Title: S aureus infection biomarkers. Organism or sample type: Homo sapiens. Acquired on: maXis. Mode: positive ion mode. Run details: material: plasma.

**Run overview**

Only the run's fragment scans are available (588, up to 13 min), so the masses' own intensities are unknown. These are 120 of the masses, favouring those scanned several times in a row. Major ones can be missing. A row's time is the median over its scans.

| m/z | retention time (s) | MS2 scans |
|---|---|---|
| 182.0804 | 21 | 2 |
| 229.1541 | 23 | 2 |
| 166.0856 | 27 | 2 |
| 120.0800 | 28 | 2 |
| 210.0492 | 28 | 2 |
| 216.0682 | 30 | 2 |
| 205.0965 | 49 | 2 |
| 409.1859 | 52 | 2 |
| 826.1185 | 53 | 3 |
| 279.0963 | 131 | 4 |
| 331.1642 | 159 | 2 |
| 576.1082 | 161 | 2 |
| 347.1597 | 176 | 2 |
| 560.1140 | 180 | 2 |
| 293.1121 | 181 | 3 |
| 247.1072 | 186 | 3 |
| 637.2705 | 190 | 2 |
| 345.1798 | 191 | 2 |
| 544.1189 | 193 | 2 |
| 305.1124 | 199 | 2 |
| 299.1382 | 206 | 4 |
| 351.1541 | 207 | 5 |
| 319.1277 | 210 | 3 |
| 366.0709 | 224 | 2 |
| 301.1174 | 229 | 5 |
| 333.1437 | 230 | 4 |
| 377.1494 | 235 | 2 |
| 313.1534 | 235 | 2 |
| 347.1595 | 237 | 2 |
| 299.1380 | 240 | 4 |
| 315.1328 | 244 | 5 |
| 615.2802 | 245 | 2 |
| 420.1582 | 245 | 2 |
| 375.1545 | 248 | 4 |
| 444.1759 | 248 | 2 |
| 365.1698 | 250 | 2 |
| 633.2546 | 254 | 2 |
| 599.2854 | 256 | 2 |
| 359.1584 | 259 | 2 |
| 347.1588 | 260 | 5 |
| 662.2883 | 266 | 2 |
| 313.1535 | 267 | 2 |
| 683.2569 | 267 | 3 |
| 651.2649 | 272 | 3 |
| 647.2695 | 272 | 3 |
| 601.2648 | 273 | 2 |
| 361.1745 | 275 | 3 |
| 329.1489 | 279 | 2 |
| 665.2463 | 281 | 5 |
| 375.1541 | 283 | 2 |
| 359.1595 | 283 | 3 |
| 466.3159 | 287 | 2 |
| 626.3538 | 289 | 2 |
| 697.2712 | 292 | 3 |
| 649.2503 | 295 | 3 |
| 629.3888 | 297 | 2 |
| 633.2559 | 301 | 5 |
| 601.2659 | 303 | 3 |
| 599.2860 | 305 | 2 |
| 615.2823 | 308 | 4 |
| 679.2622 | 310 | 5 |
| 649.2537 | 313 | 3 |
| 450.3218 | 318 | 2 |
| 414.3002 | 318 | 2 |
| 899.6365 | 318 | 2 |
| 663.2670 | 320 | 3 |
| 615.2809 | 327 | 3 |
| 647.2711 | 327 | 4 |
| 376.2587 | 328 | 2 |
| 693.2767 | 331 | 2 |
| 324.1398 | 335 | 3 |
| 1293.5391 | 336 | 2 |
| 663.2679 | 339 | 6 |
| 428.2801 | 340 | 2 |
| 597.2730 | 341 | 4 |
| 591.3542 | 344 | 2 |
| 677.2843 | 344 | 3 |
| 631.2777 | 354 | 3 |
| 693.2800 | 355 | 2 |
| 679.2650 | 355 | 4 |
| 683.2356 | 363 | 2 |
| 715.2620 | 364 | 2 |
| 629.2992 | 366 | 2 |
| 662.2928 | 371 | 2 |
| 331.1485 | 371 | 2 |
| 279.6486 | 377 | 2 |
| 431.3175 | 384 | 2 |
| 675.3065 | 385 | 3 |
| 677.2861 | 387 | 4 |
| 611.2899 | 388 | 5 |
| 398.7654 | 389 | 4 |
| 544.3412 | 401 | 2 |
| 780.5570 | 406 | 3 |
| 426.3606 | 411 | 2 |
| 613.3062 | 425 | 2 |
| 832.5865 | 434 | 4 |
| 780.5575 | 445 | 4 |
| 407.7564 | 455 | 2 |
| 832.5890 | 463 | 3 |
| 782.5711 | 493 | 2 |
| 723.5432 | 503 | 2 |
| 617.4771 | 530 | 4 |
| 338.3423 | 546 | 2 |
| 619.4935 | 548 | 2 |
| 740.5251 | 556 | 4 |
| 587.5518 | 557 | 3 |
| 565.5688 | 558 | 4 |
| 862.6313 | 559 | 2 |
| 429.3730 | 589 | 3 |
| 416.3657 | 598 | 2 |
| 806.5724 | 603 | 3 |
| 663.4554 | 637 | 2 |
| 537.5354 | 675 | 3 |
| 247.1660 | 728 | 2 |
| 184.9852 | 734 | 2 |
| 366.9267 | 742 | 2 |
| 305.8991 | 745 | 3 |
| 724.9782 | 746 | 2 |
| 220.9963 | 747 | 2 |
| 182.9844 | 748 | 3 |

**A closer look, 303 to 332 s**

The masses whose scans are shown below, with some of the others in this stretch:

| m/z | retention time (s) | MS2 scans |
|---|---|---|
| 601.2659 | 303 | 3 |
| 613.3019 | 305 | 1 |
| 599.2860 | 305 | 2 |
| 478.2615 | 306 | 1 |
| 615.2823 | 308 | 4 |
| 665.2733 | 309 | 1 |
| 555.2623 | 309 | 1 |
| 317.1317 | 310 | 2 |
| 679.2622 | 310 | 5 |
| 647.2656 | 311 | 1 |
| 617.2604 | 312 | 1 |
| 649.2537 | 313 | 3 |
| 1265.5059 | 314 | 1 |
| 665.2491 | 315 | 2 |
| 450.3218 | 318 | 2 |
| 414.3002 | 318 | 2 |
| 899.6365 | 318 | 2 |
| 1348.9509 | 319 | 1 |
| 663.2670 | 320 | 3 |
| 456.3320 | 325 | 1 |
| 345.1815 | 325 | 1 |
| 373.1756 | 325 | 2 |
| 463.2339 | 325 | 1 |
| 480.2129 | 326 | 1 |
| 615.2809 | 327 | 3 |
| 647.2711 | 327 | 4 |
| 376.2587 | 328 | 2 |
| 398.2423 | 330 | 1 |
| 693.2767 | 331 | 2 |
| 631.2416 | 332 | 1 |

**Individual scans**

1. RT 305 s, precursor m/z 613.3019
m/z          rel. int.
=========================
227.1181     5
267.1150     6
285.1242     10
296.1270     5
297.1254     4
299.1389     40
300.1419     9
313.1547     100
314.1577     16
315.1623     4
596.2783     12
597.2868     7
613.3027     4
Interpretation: Ion C35H41N4O6+, likely [M+H]+ of C35H40N4O6; structure open. Class: Tetrapyrroles and derivatives.
Possible structures for C35H40N4O6 [M+H]+ (probability):
  0.13 C=CC1=C(C)C(=Cc2[nH]c(CC3N=C(C=C4NC(=O)C(C)=C4C=C)C(C)=C3CCC(=O)OC)c(CCC(=O)OC)c2C)NC1=O (in silico)
  0.87 something else
Peak formulas, by exact mass:
  227.1181 C14H15N2O+
  296.1270 C18H18NO3+
  596.2783 C35H38N3O6+ (NH3 lost)
  613.3027 C35H41N4O6+ (precursor)

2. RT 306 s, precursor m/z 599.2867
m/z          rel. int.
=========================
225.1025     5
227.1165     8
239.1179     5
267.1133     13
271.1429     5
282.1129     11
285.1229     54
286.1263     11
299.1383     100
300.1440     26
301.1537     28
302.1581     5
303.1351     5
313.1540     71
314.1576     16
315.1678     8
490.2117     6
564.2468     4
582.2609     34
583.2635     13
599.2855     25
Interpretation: Tentatively C=CC1=C(C)C(=Cc2[nH]c(Cc3[nH]c(C=C4NC(=O)C(C)=C4C=C)c(C)c3CCC(=O)O)c(CCC(=O)OC)c2C)NC1=O or a related isomer (C34H38N4O6, [M+H]+). Class: Tetrapyrroles and derivatives.
Possible structures for C34H38N4O6 [M+H]+ (probability):
  0.10 C=CC1=C(C)C(=Cc2[nH]c(Cc3[nH]c(C=C4NC(=O)C(C)=C4C=C)c(C)c3CCC(=O)O)c(CCC(=O)OC)c2C)NC1=O
  0.04 C=CC1=C(C)C(=O)NC1=Cc1[nH]c(Cc2[nH]c(C=C3NC(=O)C(C)=C3C=C)c(C)c2CCC(=O)OC)c(CCC(=O)O)c1C
  0.86 something else
Peak formulas, by exact mass:
  225.1025 C14H13N2O+
  227.1165 C14H15N2O+
  239.1179 C15H15N2O+
  271.1429 C16H19N2O2+
  282.1129 C17H16NO3+
  285.1229 C16H17N2O3+
  299.1383 C17H19N2O3+
  301.1537 C17H21N2O3+
  313.1540 C18H21N2O3+
  490.2117 C31H28N3O3+
  564.2468 C34H34N3O5+ (H2O + NH3 lost)
  582.2609 C34H36N3O6+ (NH3 lost)
  599.2855 C34H39N4O6+ (precursor)

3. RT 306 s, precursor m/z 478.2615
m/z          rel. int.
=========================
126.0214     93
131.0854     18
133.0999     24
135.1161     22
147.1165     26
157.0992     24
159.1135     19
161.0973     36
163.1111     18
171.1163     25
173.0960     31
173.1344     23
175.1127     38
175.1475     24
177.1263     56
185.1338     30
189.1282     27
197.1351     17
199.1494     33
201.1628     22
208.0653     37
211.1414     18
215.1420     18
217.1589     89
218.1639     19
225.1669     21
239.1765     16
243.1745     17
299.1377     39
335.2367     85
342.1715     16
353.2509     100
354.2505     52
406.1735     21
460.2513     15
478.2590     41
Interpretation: Ion C26H40NO5S+, likely [M+H]+ of C26H39NO5S; structure open. Class: Steroids and steroid derivatives.
Possible structures (probability):
  0.17 CC(CCC(=O)NCCS(=O)(=O)O)C1CCC2C3C=CC4=CC(=O)CCC4(C)C3CCC12C as [M+H]+ (in silico)
  0.06 CC(CCC(=O)NCCS(=O)(=O)O)C1CCC2C3C(O)CC4=CC(=O)CCC4(C)C3CCC12C as [M+H-H2O]+
  0.77 something else
Peak formulas, by exact mass:
  126.0214 C2H8NO3S+
  131.0854 C10H11+
  133.0999 C10H13+
  135.1161 C10H15+
  147.1165 C11H15+
  157.0992 C12H13+
  163.1111 C11H15O+
  171.1163 C13H15+
  173.0960 C12H13O+
  173.1344 C10H21S+
  175.1475 C13H19+
  177.1263 C12H17O+
  197.1351 C12H21S+
  201.1628 C15H21+
  208.0653 C7H14NO4S+
  215.1420 C15H19O+
  225.1669 C14H25S+
  239.1765 C18H23+
  353.2509 C21H37O2S+
  460.2513 C26H38NO4S+ (H2O lost)
  478.2590 C26H40NO5S+ (precursor)

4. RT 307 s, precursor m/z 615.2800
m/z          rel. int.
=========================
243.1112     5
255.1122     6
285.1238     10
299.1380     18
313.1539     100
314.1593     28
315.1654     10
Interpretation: Ion formula probably C34H39N4O7+.
Peak formulas, by exact mass:
  243.1112 C14H15N2O2+
  255.1122 C15H15N2O2+
  299.1380 C17H19N2O3+
  313.1539 C18H21N2O3+

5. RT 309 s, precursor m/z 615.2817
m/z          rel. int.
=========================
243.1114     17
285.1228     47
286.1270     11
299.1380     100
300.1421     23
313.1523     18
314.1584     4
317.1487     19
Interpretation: Ion formula probably C34H39N4O7+.
Peak formulas, by exact mass:
  243.1114 C14H15N2O2+
  285.1228 C16H17N2O3+
  299.1380 C17H19N2O3+
  317.1487 C17H21N2O4+

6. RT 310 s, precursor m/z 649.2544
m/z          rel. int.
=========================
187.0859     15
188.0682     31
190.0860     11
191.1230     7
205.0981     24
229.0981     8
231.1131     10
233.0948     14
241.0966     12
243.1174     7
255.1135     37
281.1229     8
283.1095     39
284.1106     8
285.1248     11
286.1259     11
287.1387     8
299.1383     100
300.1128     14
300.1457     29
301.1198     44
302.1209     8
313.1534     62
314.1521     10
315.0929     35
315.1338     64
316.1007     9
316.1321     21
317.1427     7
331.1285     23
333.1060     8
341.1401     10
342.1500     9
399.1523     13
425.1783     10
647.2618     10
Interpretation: Unassigned.

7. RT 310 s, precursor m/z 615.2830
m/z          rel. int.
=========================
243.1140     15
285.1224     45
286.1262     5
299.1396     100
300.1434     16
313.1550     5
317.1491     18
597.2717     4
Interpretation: Ion formula probably C34H39N4O7+.
Peak formulas, by exact mass:
  285.1224 C16H17N2O3+
  597.2717 C34H37N4O6+ (H2O lost)

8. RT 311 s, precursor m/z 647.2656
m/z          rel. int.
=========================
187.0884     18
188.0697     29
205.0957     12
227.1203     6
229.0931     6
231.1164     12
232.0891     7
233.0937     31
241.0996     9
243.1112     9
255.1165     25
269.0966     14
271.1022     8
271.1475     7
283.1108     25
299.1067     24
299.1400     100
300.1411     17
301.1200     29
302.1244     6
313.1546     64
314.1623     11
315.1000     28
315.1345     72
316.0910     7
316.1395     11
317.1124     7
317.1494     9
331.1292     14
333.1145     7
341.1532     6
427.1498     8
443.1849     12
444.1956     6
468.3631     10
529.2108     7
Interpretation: Unknown.

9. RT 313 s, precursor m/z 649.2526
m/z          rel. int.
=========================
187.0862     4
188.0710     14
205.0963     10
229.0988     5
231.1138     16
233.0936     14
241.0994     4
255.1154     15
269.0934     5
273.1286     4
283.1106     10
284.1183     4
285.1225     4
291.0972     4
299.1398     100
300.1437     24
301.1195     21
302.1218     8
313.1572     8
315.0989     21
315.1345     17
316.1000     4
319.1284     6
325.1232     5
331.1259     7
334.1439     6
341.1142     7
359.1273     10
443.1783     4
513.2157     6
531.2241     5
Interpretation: Unassigned.

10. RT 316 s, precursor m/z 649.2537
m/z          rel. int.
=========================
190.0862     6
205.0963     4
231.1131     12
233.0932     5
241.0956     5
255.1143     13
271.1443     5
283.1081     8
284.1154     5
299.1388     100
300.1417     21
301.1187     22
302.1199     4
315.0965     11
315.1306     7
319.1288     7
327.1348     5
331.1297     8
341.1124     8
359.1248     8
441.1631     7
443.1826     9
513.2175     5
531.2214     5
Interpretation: Not annotated.

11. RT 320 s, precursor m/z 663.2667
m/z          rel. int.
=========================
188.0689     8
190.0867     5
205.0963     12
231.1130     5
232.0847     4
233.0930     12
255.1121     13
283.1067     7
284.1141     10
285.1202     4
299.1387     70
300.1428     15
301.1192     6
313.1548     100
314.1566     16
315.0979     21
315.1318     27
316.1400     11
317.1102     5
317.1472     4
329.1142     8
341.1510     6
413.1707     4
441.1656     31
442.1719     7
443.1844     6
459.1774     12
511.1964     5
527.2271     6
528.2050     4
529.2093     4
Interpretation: Not annotated.

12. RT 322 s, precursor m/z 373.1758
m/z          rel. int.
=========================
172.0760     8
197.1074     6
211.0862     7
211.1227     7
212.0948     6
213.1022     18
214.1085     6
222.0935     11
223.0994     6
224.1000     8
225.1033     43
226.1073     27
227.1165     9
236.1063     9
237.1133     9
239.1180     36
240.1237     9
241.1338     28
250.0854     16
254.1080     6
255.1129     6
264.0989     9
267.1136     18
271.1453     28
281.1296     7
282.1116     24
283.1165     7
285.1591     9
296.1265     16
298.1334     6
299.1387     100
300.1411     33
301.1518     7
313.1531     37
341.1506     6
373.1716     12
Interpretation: Ion C20H25N2O5+, likely [M+H]+ of C20H24N2O5; structure open.
Peak formulas, by exact mass:
  172.0760 C11H10NO+
  197.1074 C13H13N2+
  211.0862 C13H11N2O+
  211.1227 C14H15N2+
  213.1022 C13H13N2O+
  225.1033 C14H13N2O+
  226.1073 C11H16NO4+
  227.1165 C14H15N2O+
  236.1063 C16H14NO+
  237.1133 C13H17O4+
  239.1180 C15H15N2O+
  241.1338 C15H17N2O+
  255.1129 C15H15N2O2+
  267.1136 C16H15N2O2+
  271.1453 C16H19N2O2+
  281.1296 C17H17N2O2+ (C3H8O3 lost)
  282.1116 C17H16NO3+ (C3H9NO2 lost)
  285.1591 C17H21N2O2+ (C3H4O3 lost)
  296.1265 C18H18NO3+ (C2H7NO2 lost)
  299.1387 C17H19N2O3+ (C3H6O2 lost)
  301.1518 C17H21N2O3+ (C3H4O2 lost)
  313.1531 C18H21N2O3+ (C2H4O2 lost)
  341.1506 C19H21N2O4+ (CH4O lost)
  373.1716 C20H25N2O5+ (precursor)

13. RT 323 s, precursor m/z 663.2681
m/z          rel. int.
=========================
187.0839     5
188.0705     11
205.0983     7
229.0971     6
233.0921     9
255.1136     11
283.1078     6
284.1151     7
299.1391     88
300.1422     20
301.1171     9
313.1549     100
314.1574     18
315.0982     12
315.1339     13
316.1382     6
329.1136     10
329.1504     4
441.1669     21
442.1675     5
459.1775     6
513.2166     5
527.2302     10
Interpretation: Unassigned.

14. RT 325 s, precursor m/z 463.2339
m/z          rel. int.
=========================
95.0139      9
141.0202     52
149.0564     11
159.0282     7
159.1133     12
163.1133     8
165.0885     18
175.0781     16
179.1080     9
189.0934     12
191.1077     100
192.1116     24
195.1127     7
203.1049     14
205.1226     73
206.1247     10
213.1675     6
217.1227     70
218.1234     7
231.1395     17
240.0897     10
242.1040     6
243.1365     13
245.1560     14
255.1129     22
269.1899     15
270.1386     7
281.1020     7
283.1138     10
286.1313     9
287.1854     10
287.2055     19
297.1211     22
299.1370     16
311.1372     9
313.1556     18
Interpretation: Composition C25H35O8+; not identified further. A better scan would help confirm this.
Peak formulas, by exact mass:
  95.0139 C5H3O2+
  159.0282 C6H7O5+
  179.1080 C11H15O2+
  191.1077 C12H15O2+
  203.1049 C13H15O2+
  205.1226 C13H17O2+
  217.1227 C14H17O2+
  231.1395 C15H19O2+
  243.1365 C16H19O2+
  269.1899 C19H25O+
  281.1020 C14H17O6+
  283.1138 C14H19O6+
  287.1854 C15H27O5+
  313.1556 C23H21O+

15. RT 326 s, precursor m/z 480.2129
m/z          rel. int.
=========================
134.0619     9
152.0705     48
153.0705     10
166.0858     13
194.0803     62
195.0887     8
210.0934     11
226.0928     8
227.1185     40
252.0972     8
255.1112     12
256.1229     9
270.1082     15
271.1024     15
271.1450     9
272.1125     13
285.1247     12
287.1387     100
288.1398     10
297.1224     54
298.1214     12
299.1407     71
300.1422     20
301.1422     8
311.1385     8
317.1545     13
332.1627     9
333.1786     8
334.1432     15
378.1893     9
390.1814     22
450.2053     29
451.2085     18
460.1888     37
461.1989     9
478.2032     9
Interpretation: Ion formula probably C26H30N3O6+.
Possible structures for C26H29N3O6 [M+H]+ (probability):
  0.15 C=CC1=C(C)C(=Cc2[nH]c(Cc3[nH]c(C=O)c(C)c3CCC(=O)O)c(CCC(=O)O)c2C)NC1=O
  0.06 C=CC1=C(C)C(=O)NC1=Cc1[nH]c(Cc2[nH]c(C=O)c(C)c2CCC(=O)O)c(CCC(=O)O)c1C
  0.05 O=C(CCCCCN1C(=O)C2Cc3ccccc3CN2C1=O)NC(Cc1ccc(O)cc1)C(=O)O
  0.74 something else
Peak formulas, by exact mass:
  152.0705 C8H10NO2+
  153.0705 C12H9+
  166.0858 C9H12NO2+
  194.0803 C10H12NO3+
  227.1185 C14H15N2O+
  252.0972 C11H14N3O4+
  255.1112 C15H15N2O2+
  270.1082 C11H16N3O5+
  272.1125 C12H18NO6+
  287.1387 C16H19N2O3+
  297.1224 C17H17N2O3+
  298.1214 C21H16NO+
  317.1545 C22H21O2+
  333.1786 C18H25N2O4+
  334.1432 C21H20NO3+
  390.1814 C23H24N3O3+ (C3H6O3 lost)
  450.2053 C25H28N3O5+ (CH2O lost)

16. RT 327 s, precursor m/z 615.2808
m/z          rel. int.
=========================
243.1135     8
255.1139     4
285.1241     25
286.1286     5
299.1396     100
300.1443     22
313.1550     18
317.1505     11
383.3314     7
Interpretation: Ion formula probably C34H39N4O7+.

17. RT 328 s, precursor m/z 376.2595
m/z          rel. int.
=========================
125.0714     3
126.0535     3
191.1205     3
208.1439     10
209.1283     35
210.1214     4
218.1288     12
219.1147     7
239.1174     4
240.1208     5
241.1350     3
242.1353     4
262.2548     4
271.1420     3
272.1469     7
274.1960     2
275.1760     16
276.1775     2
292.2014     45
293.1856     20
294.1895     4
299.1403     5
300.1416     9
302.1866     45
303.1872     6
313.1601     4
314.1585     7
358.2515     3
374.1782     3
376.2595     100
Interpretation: [M+H]+ of C21H33N3O3; best candidate, uncertain: CC(C)(C)C(=O)Nc1cc(NC(=O)C(C)(C)C)cc(NC(=O)C(C)(C)C)c1. Class: Benzene and substituted derivatives.
Possible structures for C21H33N3O3 [M+H]+ (probability):
  0.68 CC(C)(C)C(=O)Nc1cc(NC(=O)C(C)(C)C)cc(NC(=O)C(C)(C)C)c1
  0.32 something else
Peak formulas, by exact mass:
  125.0714 C6H9N2O+
  126.0535 C6H8NO2+
  208.1439 C11H18N3O+
  209.1283 C11H17N2O2+
  210.1214 C10H16N3O2+
  218.1288 C12H16N3O+
  219.1147 C12H15N2O2+
  262.2548 C18H32N+
  275.1760 C16H23N2O2+
  292.2014 C16H26N3O2+ (C5H8O lost)
  302.1866 C17H24N3O2+ (C4H10O lost)
  358.2515 C21H32N3O2+ (H2O lost)
  376.2595 C21H34N3O3+ (precursor)

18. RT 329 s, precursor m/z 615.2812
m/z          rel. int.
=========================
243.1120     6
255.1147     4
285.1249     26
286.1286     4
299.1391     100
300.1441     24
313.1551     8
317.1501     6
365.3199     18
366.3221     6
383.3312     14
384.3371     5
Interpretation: Ion formula probably C34H39N4O7+. A better scan would help confirm this.
Peak formulas, by exact mass:
  243.1120 C14H15N2O2+

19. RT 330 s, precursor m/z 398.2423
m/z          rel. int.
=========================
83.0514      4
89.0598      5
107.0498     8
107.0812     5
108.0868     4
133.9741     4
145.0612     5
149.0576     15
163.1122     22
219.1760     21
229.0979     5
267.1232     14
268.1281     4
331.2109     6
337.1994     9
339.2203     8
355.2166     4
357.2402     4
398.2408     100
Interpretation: Elutes with scan 17, and together they fit one molecule, C21H33N3O3, as [M+H]+ there and [M+Na]+ here. [M+Na]+ of C21H33N3O3; best candidate, uncertain: CC(C)(C)C(=O)Nc1cc(NC(=O)C(C)(C)C)cc(NC(=O)C(C)(C)C)c1. Class: Benzene and substituted derivatives. This ion alone may not settle the call.
Peak formulas, by exact mass:
  107.0498 C7H7O+
  163.1122 C11H15O+
  219.1760 C15H23O+
  229.0979 C13H13N2O2+
  398.2408 C21H33N3NaO3+ (precursor)

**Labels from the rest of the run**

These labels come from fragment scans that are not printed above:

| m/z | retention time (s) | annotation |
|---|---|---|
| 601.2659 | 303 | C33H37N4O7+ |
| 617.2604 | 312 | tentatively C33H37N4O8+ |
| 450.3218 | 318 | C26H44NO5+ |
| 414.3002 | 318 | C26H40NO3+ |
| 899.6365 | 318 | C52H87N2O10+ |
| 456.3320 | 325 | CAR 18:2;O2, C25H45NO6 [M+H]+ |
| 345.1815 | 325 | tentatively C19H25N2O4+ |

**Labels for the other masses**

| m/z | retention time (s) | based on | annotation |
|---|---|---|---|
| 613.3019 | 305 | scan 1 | probably C35H40N4O6 [M+H]+ |
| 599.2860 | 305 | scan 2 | tentatively C=CC1=C(C)C(=Cc2[nH]c(Cc3[nH]c(C=C4NC(=O)C(C)=C4C=C)c(C)c3CCC(=O)O)c(CCC(=O)OC)c2C)NC1=O or an isomer, C34H38N4O6 [M+H]+ |
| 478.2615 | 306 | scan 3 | probably C26H39NO5S [M+H]+ |
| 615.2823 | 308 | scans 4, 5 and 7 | tentatively C34H39N4O7+ |
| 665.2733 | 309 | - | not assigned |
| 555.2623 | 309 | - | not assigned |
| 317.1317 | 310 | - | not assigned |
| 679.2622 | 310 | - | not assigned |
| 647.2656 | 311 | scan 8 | not assigned |
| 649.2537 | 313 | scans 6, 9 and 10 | not assigned |
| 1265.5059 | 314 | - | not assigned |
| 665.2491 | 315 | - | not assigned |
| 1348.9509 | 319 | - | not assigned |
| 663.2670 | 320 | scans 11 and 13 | not assigned |
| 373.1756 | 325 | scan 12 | probably C20H24N2O5 [M+H]+ |
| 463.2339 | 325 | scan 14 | probably C25H35O8+ |
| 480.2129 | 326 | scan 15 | tentatively C26H30N3O6+ |
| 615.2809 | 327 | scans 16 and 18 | tentatively C34H39N4O7+ |
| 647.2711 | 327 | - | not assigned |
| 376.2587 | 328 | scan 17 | tentatively CC(C)(C)C(=O)Nc1cc(NC(=O)C(C)(C)C)cc(NC(=O)C(C)(C)C)c1, C21H33N3O3 [M+H]+, usually a lab contaminant |
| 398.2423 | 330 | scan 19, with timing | probably [M+Na]+ of the molecule that gives 376.2587 (C21H33N3O3), usually a lab contaminant |
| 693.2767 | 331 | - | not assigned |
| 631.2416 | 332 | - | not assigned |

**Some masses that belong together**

- At 328 s, 2 masses probably come from one molecule, tentatively CC(C)(C)C(=O)Nc1cc(NC(=O)C(C)(C)C)cc(NC(=O)C(C)(C)C)c1 (C21H33N3O3), usually a lab contaminant: 376.2587 [M+H]+ and 398.2423 [M+Na]+.